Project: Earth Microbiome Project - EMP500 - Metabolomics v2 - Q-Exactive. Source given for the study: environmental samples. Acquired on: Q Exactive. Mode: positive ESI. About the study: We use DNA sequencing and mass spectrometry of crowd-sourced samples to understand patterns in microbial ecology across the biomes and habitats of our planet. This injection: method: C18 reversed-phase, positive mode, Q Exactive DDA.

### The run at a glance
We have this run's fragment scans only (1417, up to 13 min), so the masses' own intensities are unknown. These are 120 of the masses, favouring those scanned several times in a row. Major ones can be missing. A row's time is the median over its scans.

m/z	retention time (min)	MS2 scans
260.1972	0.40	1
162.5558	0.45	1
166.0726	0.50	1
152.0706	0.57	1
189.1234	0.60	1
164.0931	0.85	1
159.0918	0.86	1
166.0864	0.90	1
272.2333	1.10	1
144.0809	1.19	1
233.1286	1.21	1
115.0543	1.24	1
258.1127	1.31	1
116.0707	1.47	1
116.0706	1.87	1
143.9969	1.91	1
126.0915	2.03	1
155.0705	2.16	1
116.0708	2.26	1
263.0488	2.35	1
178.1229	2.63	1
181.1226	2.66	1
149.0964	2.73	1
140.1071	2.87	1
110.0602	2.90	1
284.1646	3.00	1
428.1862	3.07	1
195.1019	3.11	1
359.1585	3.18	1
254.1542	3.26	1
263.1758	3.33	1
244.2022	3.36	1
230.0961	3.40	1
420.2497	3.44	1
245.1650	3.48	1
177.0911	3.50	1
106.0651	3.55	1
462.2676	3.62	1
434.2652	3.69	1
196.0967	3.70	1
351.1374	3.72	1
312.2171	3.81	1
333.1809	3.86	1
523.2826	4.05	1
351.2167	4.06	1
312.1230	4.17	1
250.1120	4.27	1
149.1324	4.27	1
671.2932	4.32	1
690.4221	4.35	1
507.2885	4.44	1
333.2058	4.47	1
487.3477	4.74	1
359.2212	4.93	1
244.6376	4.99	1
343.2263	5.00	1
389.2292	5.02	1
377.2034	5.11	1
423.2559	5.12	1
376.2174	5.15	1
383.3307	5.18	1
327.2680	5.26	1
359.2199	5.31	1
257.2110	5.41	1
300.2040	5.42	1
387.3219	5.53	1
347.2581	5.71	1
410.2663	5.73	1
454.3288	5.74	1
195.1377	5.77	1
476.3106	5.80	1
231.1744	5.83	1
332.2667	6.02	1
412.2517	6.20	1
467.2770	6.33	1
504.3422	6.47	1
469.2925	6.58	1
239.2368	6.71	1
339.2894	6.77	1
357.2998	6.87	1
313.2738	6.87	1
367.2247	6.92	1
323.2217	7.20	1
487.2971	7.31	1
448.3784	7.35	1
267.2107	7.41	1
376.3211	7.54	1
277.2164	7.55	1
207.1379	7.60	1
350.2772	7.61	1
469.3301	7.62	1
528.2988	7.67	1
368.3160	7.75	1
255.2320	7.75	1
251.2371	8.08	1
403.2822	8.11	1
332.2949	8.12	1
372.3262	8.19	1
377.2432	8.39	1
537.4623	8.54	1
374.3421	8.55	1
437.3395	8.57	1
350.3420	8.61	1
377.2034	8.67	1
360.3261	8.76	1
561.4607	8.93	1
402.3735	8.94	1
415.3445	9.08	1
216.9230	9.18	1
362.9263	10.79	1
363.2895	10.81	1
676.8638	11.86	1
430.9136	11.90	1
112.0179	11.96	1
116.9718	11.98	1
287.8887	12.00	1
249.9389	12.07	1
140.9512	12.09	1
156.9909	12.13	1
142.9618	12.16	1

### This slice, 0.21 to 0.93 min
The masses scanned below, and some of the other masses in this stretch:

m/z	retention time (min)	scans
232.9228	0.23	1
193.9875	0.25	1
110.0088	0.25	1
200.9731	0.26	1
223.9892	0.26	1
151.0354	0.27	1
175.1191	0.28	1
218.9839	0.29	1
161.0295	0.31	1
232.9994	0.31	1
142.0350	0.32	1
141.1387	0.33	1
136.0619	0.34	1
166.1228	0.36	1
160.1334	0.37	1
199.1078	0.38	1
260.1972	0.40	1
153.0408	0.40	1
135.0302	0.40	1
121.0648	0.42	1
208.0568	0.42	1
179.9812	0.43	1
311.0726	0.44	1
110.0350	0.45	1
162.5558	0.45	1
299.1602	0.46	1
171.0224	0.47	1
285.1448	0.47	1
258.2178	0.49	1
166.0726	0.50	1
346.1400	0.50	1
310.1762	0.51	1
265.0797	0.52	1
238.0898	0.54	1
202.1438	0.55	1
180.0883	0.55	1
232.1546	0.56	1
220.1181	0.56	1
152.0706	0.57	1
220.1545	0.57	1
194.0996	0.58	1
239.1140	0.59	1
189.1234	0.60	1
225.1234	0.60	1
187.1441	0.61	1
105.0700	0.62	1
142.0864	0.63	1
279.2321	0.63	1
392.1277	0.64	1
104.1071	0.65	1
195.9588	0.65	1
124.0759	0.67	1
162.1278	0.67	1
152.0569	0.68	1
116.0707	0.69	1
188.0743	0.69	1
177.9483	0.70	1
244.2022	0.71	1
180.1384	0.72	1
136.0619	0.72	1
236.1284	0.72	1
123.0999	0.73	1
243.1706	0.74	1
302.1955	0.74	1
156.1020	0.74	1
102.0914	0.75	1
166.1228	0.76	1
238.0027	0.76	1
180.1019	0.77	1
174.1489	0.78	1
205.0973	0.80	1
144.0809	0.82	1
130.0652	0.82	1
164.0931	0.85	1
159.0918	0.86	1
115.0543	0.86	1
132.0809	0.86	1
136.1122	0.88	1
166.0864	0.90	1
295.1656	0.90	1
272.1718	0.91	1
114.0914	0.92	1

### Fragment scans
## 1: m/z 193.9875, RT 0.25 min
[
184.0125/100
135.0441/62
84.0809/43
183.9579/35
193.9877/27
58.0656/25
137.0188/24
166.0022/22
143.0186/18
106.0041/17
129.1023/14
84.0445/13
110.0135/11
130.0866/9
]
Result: No confident formula. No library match.

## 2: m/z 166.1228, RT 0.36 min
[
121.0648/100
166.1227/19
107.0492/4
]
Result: The ion is C10H16NO+. Confidence 1.00.
Assigned peaks: 107.0492 C7H7O+ (C3H9N lost) | 121.0648 C8H9O+ (C2H7N lost) | 166.1227 precursor

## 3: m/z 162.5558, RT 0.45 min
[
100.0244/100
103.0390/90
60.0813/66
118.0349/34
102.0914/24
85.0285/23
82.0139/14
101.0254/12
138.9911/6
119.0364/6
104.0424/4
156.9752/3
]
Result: No confident formula. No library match.

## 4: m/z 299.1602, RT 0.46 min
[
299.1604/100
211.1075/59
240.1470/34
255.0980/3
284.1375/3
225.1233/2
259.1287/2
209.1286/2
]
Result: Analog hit: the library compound | CCC=NC1=C(OC)C(=NCC(=O)O)CC(O)(CO)C1 | [M+H]+ | delta +14.0157 | +CH2. Formula C14H22N2O5, [M+H]+. The scaffold is a hypothesis.
Assigned peaks: 209.1286 C11H17N2O2+ (C3H6O3 lost) | 211.1075 C10H15N2O3+ (C4H8O2 lost) | 225.1233 C11H17N2O3+ (C3H6O2 lost) | 240.1470 C12H20N2O3+• | 255.0980 C11H15N2O5+ (C3H8 lost) | 299.1604 precursor

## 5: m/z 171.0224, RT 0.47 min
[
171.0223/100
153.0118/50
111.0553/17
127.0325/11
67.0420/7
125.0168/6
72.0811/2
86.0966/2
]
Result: C6H7N2O2S+; most likely C6H6N2O2S as [M+H]+. No structure assigned. Confidence 0.83.
Assigned peaks: 111.0553 C5H7N2O+ (COS lost) | 125.0168 C5H5N2S+ (CH2O2 lost) | 127.0325 C5H7N2S+ (CO2 lost) | 153.0118 C6H5N2OS+ (H2O lost) | 171.0223 precursor
Possible structures for C6H6N2O2S [M+H]+ (probability): 0.30 O=C(O)C=Cc1c[nH]c(=S)[nH]1 | 0.07 3-(1-sulfanylimidazol-4-yl)prop-2-enoic acid, O=C(O)C=Cc1cn(S)cn1 | 0.63 other

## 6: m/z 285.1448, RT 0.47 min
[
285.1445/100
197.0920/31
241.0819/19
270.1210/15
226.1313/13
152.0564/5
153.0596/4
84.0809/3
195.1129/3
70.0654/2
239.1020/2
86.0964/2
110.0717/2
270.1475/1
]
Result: [M+H]+ of Palythene (C13H20N2O5); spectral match. CC=CNC1=C(OC)C(=NCC(=O)O)CC(O)(CO)C1 Alternative with the same formula: CCC=NC1=C(OC)C(=NCC(=O)O)CC(O)(CO)C1. Class: Organic acids and derivatives / Carboxylic acids and derivatives.
Assigned peaks: 195.1129 C10H15N2O2+ (C3H6O3 lost) | 197.0920 C9H13N2O3+ (C4H8O2 lost) | 226.1313 C11H18N2O3+• | 239.1020 C11H15N2O4+ (C2H6O lost) | 241.0819 C10H13N2O5+ (C3H8 lost) | 270.1210 C12H18N2O5+• | 285.1445 precursor

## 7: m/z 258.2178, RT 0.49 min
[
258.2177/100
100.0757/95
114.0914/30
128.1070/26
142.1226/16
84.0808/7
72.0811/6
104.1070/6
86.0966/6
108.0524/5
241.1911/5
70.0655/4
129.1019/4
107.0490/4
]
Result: C13H28N3O2+; most likely C13H27N3O2 as [M+H]+. No structure assigned. Confidence 0.85.
Assigned peaks: 70.0655 C4H8N+ | 72.0811 C4H10N+ | 84.0808 C5H10N+ | 86.0966 C5H12N+ | 100.0757 C5H10NO+ | 104.1070 C5H14NO+ | 107.0490 C7H7O+ | 114.0914 C6H12NO+ | 128.1070 C7H14NO+ | 129.1019 C6H13N2O+ | 142.1226 C8H16NO+ | 241.1911 C13H25N2O2+ (NH3 lost) | 258.2177 precursor
Possible structures for C13H27N3O2 [M+H]+ (probability): 0.12 CCCC(=O)NCCCCNCCCNC(C)=O (in silico) | 0.07 CCCC(=O)NCCCNCCCCNC(C)=O (in silico) | 0.81 other

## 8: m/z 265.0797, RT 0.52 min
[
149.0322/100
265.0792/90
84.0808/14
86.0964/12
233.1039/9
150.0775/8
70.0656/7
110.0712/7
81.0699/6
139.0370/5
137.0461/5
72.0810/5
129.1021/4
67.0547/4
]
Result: [M+Na]+ of C10H14N2O5; probably Thymidine, Cc1cn(C2CC(O)C(CO)O2)c(=O)[nH]c1=O or a near isomer. Confidence 0.72. Likely class: Pyrimidine nucleosides.
Assigned peaks: 67.0547 C5H7+ | 70.0656 C4H8N+ | 72.0810 C4H10N+ | 81.0699 C6H9+ | 84.0808 C5H10N+ | 86.0964 C5H12N+ | 129.1021 C6H13N2O+ | 139.0370 C5H8NaO3+ | 149.0322 C5H6N2NaO2+ | 265.0792 precursor
Possible structures for C10H14N2O5 [M+Na]+ (probability): 0.47 Thymidine, Cc1cn(C2CC(O)C(CO)O2)c(=O)[nH]c1=O | 0.04 Cc1cn(C2OCC(O)C2CO)c(=O)nc1O | 0.49 other

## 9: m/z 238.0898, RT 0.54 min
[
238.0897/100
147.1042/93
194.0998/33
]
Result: Formula C12H15NO2S ([M+H]+), rings plus double bonds: 6. No structure assigned.
Assigned peaks: 147.1042 C10H13N+• | 194.0998 C11H16NS+ (CO2 lost) | 238.0897 precursor

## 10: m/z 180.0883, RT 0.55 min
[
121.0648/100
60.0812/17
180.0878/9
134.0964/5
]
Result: The ion is C7H10N5O+. A better scan would help confirm this.

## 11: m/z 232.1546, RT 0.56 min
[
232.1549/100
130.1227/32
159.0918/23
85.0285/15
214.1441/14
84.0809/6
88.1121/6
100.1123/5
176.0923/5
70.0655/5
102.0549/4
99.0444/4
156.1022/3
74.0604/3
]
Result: The ion is C11H22NO4+. Confidence 0.97.
Assigned peaks: 70.0655 C4H8N+ | 74.0604 C3H8NO+ | 84.0809 C5H10N+ | 85.0285 C4H5O2+ | 88.1121 C5H14N+ | 99.0444 C5H7O2+ | 100.1123 C6H14N+ | 102.0549 C4H8NO2+ | 130.1227 C7H16NO+ | 156.1022 C8H14NO2+ (C3H8O2 lost) | 176.0923 C7H14NO4+ (C4H8 lost) | 214.1441 C11H20NO3+ (H2O lost) | 232.1549 precursor
Possible structures for C11H23NO5 [M+H-H2O]+ (probability): 0.45 3,4,5,6-tetrahydroxy-2-(pentylamino)hexanal, CCCCCNC(C=O)C(O)C(O)C(O)CO | 0.06 CC(C)CCNC(C=O)C(O)C(O)C(O)CO (in silico) | 0.05 CCCC(C)NC(C=O)C(O)C(O)C(O)CO | 0.44 other

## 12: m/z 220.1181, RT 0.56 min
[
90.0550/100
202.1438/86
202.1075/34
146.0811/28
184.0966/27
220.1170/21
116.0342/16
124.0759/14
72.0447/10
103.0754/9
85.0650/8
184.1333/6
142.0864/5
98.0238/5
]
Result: Likely pantothenic acid, CC(C)(CO)C(O)C(=O)NCCC(=O)O (C9H17NO5, [M+H]+). Confidence 0.84.
Assigned peaks: 72.0447 C3H6NO+ | 85.0650 C5H9O+ | 90.0550 C3H8NO2+ | 98.0238 C4H4NO2+ | 103.0754 C5H11O2+ (piece *C(O)C(C)(C)CO) | 116.0342 C4H6NO3+ (piece *C(=O)NCCC(=O)O) | 124.0759 C7H10NO+ | 142.0864 C7H12NO2+ (C2H6O3 lost) | 146.0811 C6H12NO3+ (piece *NC(=O)C(O)C(C)(C)CO) | 184.0966 C9H14NO3+ (2 H2O lost) | 202.1075 C9H16NO4+ (H2O lost) | 220.1170 precursor
Possible structures for C9H17NO5 [M+H]+ (probability): 0.84 pantothenic acid, CC(C)(CO)C(O)C(=O)NCCC(=O)O | 0.16 other

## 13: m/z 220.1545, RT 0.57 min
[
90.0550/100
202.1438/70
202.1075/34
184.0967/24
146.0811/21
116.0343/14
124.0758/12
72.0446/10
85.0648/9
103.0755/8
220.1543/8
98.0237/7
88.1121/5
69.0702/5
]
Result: C10H22NO4+; most likely C10H21NO4 as [M+H]+. No structure assigned. Confidence 0.96.
Assigned peaks: 69.0702 C5H9+ | 72.0446 C3H6NO+ | 85.0648 C5H9O+ | 88.1121 C5H14N+ | 90.0550 C3H8NO2+ | 98.0237 C4H4NO2+ | 103.0755 C5H11O2+ | 116.0343 C4H6NO3+ | 124.0758 C7H10NO+ | 146.0811 C6H12NO3+ (C4H10O lost) | 202.1438 C10H20NO3+ (H2O lost) | 220.1543 precursor

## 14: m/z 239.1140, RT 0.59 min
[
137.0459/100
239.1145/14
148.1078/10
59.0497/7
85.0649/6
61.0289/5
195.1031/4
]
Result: C10H15N4O3+; most likely C10H14N4O3 as [M+H]+. No structure assigned. Confidence 0.97. Likely class: Imidazopyrimidines.
Assigned peaks: 59.0497 C3H7O+ | 61.0289 C2H5O2+ | 85.0649 C5H9O+ | 137.0459 C5H5N4O+ | 239.1145 precursor
Possible structures for C10H14N4O3 [M+H]+ (probability): 0.12 9-[4-hydroxy-3-(hydroxymethyl)butyl]-1H-purin-6-one, O=c1[nH]cnc2c1ncn2CCC(CO)CO | 0.05 9-(4-hydroxy-3-methoxybutyl)-1H-purin-6-one, COC(CO)CCn1cnc2c(=O)[nH]cnc21 | 0.83 other

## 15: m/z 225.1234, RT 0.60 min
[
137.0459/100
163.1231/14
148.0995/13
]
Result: The ion is C11H17N2O3+. A better scan would help confirm this.

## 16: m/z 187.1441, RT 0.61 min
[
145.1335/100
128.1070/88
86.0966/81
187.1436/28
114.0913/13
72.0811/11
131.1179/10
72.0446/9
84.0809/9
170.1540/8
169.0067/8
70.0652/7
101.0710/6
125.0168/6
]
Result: Neutral formula C9H18N2O2 ([M+H]+); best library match N-(5-acetamidopentyl)acetamide, SMILES CC(=O)NCCCCCNC(C)=O. Class: Carboxylic acids and derivatives.
Assigned peaks: 72.0446 C3H6NO+ | 72.0811 C4H10N+ | 86.0966 C5H12N+ | 114.0913 C6H12NO+ (piece *CCCCNC(C)=O) | 128.1070 C7H14NO+ (piece *CCCCCNC(C)=O) | 131.1179 C6H15N2O+ (C3H4O lost) | 145.1335 C7H17N2O+ (C2H2O lost) | 187.1436 precursor

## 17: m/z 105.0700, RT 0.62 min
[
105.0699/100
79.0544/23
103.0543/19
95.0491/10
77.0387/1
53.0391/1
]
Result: The ion is C8H9+.

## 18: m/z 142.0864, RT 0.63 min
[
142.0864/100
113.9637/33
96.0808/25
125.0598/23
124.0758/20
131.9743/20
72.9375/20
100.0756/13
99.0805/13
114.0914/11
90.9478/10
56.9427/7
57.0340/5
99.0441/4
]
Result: The ion is C7H12NO2+. Confidence 0.99.
Assigned peaks: 57.0340 C3H5O+ (C4H7NO lost) | 96.0808 C6H10N+ (CH2O2 lost) | 99.0441 C5H7O2+ (C2H5N lost) | 99.0805 C6H11O+ (HNCO lost) | 100.0756 C5H10NO+ (C2H2O lost) | 114.0914 C6H12NO+ (CO lost) | 124.0758 C7H10NO+ (H2O lost) | 125.0598 C7H9O2+ (NH3 lost) | 142.0864 precursor

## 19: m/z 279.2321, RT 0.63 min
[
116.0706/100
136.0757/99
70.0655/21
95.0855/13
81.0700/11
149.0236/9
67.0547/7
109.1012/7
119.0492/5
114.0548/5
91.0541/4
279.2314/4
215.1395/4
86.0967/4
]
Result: Small ions: 109.1012 C8H13+, 95.0855 C7H11+, 81.0700 C6H9+, 70.0655 C4H8N+, 67.0547 C5H7+. No confident formula. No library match.

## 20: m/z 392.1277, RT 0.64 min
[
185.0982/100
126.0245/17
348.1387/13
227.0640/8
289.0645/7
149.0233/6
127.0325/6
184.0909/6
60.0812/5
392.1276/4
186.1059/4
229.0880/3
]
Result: Mass differences fit CO2 to 348.1387. Ranked ion formulas (unconfirmed): C18H22N3O5S+ 0.90. The first would be C18H21N3O5S as [M+H]+. Assuming C18H22N3O5S+: fragment formulas: 348.1387 C17H22N3O3S+, 289.0645 C14H13N2O3S+, 227.0640 C13H11N2S+, 184.0909 C8H14N3S+, 149.0233 C8H5O3+, 127.0325 C5H7N2S+, 60.0812 C3H10N+. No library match.

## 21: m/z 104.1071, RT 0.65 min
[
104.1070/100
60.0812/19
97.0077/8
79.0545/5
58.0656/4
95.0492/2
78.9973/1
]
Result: [M]+ of C5H14NO; a weak lead is Choline, C[N+](C)(C)CCO or something close to it. Confidence 0.69. Likely class: Organonitrogen compounds.
Assigned peaks: 58.0656 C3H8N+ (C2H6O lost) | 60.0812 C3H10N+ (C2H4O lost) | 104.1070 precursor
Possible structures for C5H14NO [M]+ (probability): 0.46 Choline, C[N+](C)(C)CCO | 0.54 other

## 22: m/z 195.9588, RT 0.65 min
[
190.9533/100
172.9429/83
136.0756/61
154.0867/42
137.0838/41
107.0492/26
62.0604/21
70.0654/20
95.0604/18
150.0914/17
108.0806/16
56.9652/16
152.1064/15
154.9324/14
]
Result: Reads as inorganic or metal-containing ion. A better scan would help confirm this. Confidence 0.78.

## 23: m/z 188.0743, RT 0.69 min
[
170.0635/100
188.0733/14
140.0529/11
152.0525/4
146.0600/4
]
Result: C8H14NO2S+; most likely C8H13NO2S as [M+H]+. No structure assigned. Confidence 0.99. Likely class: Azoles.
Assigned peaks: 140.0529 C7H10NS+ (CH4O2 lost) | 152.0525 C8H10NS+ (2 H2O lost) | 170.0635 C8H12NOS+ (H2O lost) | 188.0733 precursor

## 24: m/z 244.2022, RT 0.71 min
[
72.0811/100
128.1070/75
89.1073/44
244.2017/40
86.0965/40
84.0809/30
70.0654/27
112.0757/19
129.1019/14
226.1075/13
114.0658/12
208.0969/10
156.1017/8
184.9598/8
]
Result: C12H26N3O2+; most likely C12H25N3O2 as [M+H]+. No structure assigned. Confidence 0.96. Likely class: Carboxylic acids and derivatives.
Assigned peaks: 70.0654 C4H8N+ | 72.0811 C4H10N+ | 84.0809 C5H10N+ | 86.0965 C5H12N+ | 89.1073 C4H13N2+ | 112.0757 C6H10NO+ | 114.0658 C4H8N3O+ | 128.1070 C7H14NO+ | 129.1019 C6H13N2O+ | 156.1017 C8H14NO2+ (C4H12N2 lost) | 244.2017 precursor
Possible structures for C12H25N3O2 [M+H]+ (probability): 0.12 CC(=O)NC(CC(C)C)C(=O)NCCCCN (in silico) | 0.06 CCC(C)C(NC(C)=O)C(=O)NCCCCN (in silico) | 0.82 other

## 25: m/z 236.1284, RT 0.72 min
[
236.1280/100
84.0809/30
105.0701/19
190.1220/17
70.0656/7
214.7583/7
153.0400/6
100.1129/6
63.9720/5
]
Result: C13H18NO3+; most likely C13H17NO3 as [M+H]+. No structure assigned. Confidence 0.93.
Assigned peaks: 70.0656 C4H8N+ | 84.0809 C5H10N+ | 100.1129 C6H14N+ | 105.0701 C8H9+ | 190.1220 C12H16NO+ (CH2O2 lost) | 236.1280 precursor
Possible structures for C13H17NO3 [M+H]+ (probability): 0.12 1-(2-hydroxy-2-phenylethyl)pyrrolidine-2-carboxylic acid, O=C(O)C1CCCN1CC(O)c1ccccc1 | 0.05 4-hydroxy-1-(2-phenylethyl)pyrrolidine-2-carboxylic acid, O=C(O)C1CC(O)CN1CCc1ccccc1 | 0.04 Virosine B, O=C1C=C2CC3C(O)CC2(O1)C1CCCCN31 | 0.79 other

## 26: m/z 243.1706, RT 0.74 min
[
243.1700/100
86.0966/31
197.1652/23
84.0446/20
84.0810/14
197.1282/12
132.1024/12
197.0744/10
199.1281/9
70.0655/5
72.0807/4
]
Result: C12H23N2O3+; most likely C12H22N2O3 as [M+H]+. No structure assigned. Confidence 0.86. Likely class: Carboxylic acids and derivatives.
Assigned peaks: 70.0655 C4H8N+ | 72.0807 C4H10N+ | 84.0446 C4H6NO+ | 84.0810 C5H10N+ | 86.0966 C5H12N+ | 132.1024 C6H14NO2+ | 197.1282 C10H17N2O2+ (C2H6O lost) | 197.1652 C11H21N2O+ (CH2O2 lost) | 243.1700 precursor

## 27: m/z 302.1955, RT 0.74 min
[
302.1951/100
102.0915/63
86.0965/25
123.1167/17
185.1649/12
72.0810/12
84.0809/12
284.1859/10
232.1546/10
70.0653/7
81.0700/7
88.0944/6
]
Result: Tentative composition C15H28NO5+. Confidence 0.74.
Assigned peaks: 70.0653 C4H8N+ | 72.0810 C4H10N+ | 81.0700 C6H9+ | 84.0809 C5H10N+ | 86.0965 C5H12N+ | 102.0915 C5H12NO+ | 123.1167 C9H15+ | 232.1546 C11H22NO4+ (C4H6O lost) | 284.1859 C15H26NO4+ (H2O lost) | 302.1951 precursor
Possible structures for C15H27NO5 [M+H]+ (probability): 0.18 CC1(C)CC(OC(=O)CCC(=O)O)CC(C)(C)N1CCO | 0.05 CCON1C(C)(C)CC(OC(=O)CCC(=O)O)CC1(C)C | 0.77 other

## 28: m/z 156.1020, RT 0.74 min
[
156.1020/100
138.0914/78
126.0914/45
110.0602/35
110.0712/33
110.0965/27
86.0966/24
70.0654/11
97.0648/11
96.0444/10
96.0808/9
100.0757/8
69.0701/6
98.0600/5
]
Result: C8H14NO2+; most likely C8H13NO2 as [M+H]+. No structure assigned. Confidence 0.74.
Assigned peaks: 69.0701 C5H9+ (C3H5NO2 lost) | 70.0654 C4H8N+ (C4H6O2 lost) | 86.0966 C5H12N+ (C3H2O2 lost) | 96.0444 C5H6NO+ (C3H8O lost) | 96.0808 C6H10N+ (C2H4O2 lost) | 97.0648 C6H9O+ (C2H5NO lost) | 98.0600 C5H8NO+ (C3H6O lost) | 100.0757 C5H10NO+ (C3H4O lost) | 110.0602 C6H8NO+ (C2H6O lost) | 110.0965 C7H12N+ (CH2O2 lost) | 126.0914 C7H12NO+ (CH2O lost) | 138.0914 C8H12NO+ (H2O lost) | 156.1020 precursor

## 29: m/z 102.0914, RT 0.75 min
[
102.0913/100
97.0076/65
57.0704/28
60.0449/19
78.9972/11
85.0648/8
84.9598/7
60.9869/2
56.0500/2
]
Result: The ion is C5H12NO+.

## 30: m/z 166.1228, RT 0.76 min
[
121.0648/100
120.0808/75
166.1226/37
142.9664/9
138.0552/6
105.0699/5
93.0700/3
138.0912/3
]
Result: The ion is C10H16NO+. Confidence 1.00.
Assigned peaks: 105.0699 C8H9+ (C2H7NO lost) | 120.0808 C8H10N+ (C2H6O lost) | 121.0648 C8H9O+ (C2H7N lost) | 166.1226 precursor

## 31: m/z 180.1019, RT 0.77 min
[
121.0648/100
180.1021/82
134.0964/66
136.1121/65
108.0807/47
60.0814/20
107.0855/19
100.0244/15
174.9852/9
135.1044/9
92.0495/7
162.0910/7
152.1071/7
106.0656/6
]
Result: C10H14NO2+; most likely C10H13NO2 as [M+H]+. No structure assigned. Confidence 0.83.
Assigned peaks: 60.0814 C3H10N+ | 92.0495 C6H6N+ (C4H8O2 lost) | 106.0656 C7H8N+ (C3H6O2 lost) | 107.0855 C8H11+ (C2H3NO2 lost) | 108.0807 C7H10N+ (C3H4O2 lost) | 121.0648 C8H9O+ (C2H5NO lost) | 134.0964 C9H12N+ (CH2O2 lost) | 136.1121 C9H14N+ (CO2 lost) | 152.1071 C9H14NO+ (CO lost) | 162.0910 C10H12NO+ (H2O lost) | 180.1021 precursor

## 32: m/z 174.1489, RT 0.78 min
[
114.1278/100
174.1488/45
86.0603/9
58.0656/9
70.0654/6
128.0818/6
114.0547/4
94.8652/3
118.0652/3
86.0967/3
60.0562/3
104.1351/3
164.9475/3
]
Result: C9H20NO2+; most likely C9H19NO2 as [M+H]+. No structure assigned. Confidence 0.93.
Assigned peaks: 58.0656 C3H8N+ | 70.0654 C4H8N+ | 86.0603 C4H8NO+ (C5H12O lost) | 114.1278 C7H16N+ (C2H4O2 lost) | 174.1488 precursor
Possible structures for C9H19NO2 [M+H]+ (probability): 0.13 Imagabalin, CCCC(C)CC(N)CC(=O)O | 0.03 3-(3-methylbutylamino)butanoic acid, CC(C)CCNC(C)CC(=O)O | 0.84 other

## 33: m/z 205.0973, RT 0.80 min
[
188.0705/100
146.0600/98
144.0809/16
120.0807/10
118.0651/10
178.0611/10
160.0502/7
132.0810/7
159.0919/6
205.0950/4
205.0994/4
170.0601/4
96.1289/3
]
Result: Neutral formula C11H12N2O2 ([M+H]+); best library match Tryptophan, SMILES NC(Cc1c[nH]c2ccccc12)C(=O)O. The isomer O=C(O)CNCc1c[nH]c2ccccc12 fits about as well. Class: Organoheterocyclic compounds > Indoles and derivatives.
Assigned peaks: 118.0651 C8H8N+ (C3H5NO2 lost) | 132.0810 C9H10N+ (C2H3NO2 lost) | 144.0809 C10H10N+ (CH3NO2 lost) | 146.0600 C9H8NO+ (C2H5NO lost) | 159.0919 C10H11N2+ (CH2O2 lost) | 170.0601 C11H8NO+ (H2O + NH3 lost) | 188.0705 C11H10NO2+ (NH3 lost) | 205.0950 precursor | 205.0994 precursor

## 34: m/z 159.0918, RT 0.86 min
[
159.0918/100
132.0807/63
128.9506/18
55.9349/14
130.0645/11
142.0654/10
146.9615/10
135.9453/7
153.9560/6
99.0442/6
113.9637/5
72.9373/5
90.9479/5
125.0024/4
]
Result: The ion is C10H11N2+. Confidence 0.96.
Assigned peaks: 130.0645 C9H8N+ (CH3N lost) | 132.0807 C9H10N+ (HCN lost) | 142.0654 C10H8N+ (NH3 lost) | 159.0918 precursor

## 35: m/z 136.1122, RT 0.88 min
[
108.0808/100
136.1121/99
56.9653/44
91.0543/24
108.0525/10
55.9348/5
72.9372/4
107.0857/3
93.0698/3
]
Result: The ion is C9H14N+. Confidence 0.99.
Assigned peaks: 91.0543 C7H7+ (C2H7N lost) | 108.0808 C7H10N+ (C2H4 lost) | 136.1121 precursor

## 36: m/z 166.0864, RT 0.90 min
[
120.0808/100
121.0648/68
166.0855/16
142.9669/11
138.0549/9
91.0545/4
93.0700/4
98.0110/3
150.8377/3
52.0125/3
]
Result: The ion is C9H12NO2+. Possibly formed in the source. Confidence 1.00.
Assigned peaks: 91.0545 C7H7+ (C2H5NO2 lost) | 120.0808 C8H10N+ (CH2O2 lost) | 121.0648 C8H9O+ (CH3NO lost) | 138.0549 C7H8NO2+ (C2H4 lost) | 166.0855 precursor

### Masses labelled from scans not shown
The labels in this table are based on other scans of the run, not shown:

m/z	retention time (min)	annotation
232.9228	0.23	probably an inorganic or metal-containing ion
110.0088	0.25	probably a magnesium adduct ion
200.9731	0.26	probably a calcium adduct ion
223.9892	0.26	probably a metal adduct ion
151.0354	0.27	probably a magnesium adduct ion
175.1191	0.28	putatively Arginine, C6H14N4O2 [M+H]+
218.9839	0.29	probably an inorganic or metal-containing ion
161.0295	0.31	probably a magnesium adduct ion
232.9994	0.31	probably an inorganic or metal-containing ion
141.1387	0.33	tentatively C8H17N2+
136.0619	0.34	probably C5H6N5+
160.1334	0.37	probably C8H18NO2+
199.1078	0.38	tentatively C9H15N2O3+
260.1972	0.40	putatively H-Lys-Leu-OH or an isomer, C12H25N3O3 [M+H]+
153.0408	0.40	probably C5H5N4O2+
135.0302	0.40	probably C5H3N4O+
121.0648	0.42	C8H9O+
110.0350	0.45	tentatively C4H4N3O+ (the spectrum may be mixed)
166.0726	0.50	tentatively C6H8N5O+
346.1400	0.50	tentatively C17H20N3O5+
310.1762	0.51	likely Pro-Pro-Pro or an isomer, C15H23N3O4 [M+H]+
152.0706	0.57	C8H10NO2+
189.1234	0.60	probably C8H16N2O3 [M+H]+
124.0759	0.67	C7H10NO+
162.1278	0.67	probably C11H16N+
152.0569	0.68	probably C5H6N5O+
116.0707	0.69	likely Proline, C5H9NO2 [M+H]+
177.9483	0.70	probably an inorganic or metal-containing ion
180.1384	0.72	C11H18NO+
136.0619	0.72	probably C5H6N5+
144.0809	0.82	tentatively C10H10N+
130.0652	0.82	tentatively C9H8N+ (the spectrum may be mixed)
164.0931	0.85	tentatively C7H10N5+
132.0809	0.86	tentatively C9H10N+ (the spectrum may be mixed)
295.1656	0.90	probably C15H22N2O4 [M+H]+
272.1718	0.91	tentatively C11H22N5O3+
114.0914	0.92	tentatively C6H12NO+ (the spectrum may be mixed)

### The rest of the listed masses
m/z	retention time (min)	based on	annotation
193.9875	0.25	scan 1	not assigned
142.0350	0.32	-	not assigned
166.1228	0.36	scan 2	C10H16NO+
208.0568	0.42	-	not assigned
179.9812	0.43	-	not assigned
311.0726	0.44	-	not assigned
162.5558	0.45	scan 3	not assigned
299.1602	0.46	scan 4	probably C14H22N2O5 [M+H]+
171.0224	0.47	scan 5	probably C6H6N2O2S [M+H]+
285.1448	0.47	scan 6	putatively Palythene or an isomer, C13H20N2O5 [M+H]+
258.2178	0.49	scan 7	probably C13H27N3O2 [M+H]+
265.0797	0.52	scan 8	likely Thymidine or an isomer, C10H14N2O5 [M+Na]+
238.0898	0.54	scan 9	probably C12H15NO2S [M+H]+
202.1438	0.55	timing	probably [M+H-H2O]+ of the molecule that gives 220.1545 (C10H21NO4)
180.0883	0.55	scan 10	probably C7H10N5O+
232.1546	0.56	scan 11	C11H22NO4+
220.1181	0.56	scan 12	likely pantothenic acid, C9H17NO5 [M+H]+
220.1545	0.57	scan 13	probably C10H21NO4 [M+H]+
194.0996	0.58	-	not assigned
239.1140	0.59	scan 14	probably C10H14N4O3 [M+H]+
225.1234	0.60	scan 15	probably C11H17N2O3+
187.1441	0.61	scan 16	putatively N-(5-acetamidopentyl)acetamide, C9H18N2O2 [M+H]+
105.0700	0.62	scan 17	probably C8H9+
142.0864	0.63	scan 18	C7H12NO2+
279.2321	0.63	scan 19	not assigned
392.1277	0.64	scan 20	not assigned
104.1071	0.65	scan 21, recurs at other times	tentatively Choline or an isomer, C5H14NO [M]+ (perhaps background, or a peak's tail)
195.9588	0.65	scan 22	probably an inorganic or metal-containing ion
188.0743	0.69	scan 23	probably C8H13NO2S [M+H]+
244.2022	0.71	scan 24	probably C12H25N3O2 [M+H]+
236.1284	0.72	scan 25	probably C13H17NO3 [M+H]+
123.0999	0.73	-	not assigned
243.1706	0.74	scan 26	probably C12H22N2O3 [M+H]+
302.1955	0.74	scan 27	tentatively C15H28NO5+
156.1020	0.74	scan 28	probably C8H13NO2 [M+H]+
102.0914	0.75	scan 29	probably C5H12NO+
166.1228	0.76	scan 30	C10H16NO+
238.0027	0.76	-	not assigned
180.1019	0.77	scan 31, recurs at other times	probably C10H13NO2 [M+H]+ (perhaps background, or a peak's tail)
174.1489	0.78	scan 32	probably C9H19NO2 [M+H]+
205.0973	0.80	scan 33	putatively Tryptophan or an isomer, C11H12N2O2 [M+H]+
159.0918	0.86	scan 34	C10H11N2+
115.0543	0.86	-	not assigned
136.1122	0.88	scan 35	C9H14N+
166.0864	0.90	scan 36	C9H12NO2+

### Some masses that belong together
- At 0.57 min, 2 masses probably come from one molecule, C10H21NO4: 220.1545 [M+H]+ and 202.1438 [M+H-H2O]+.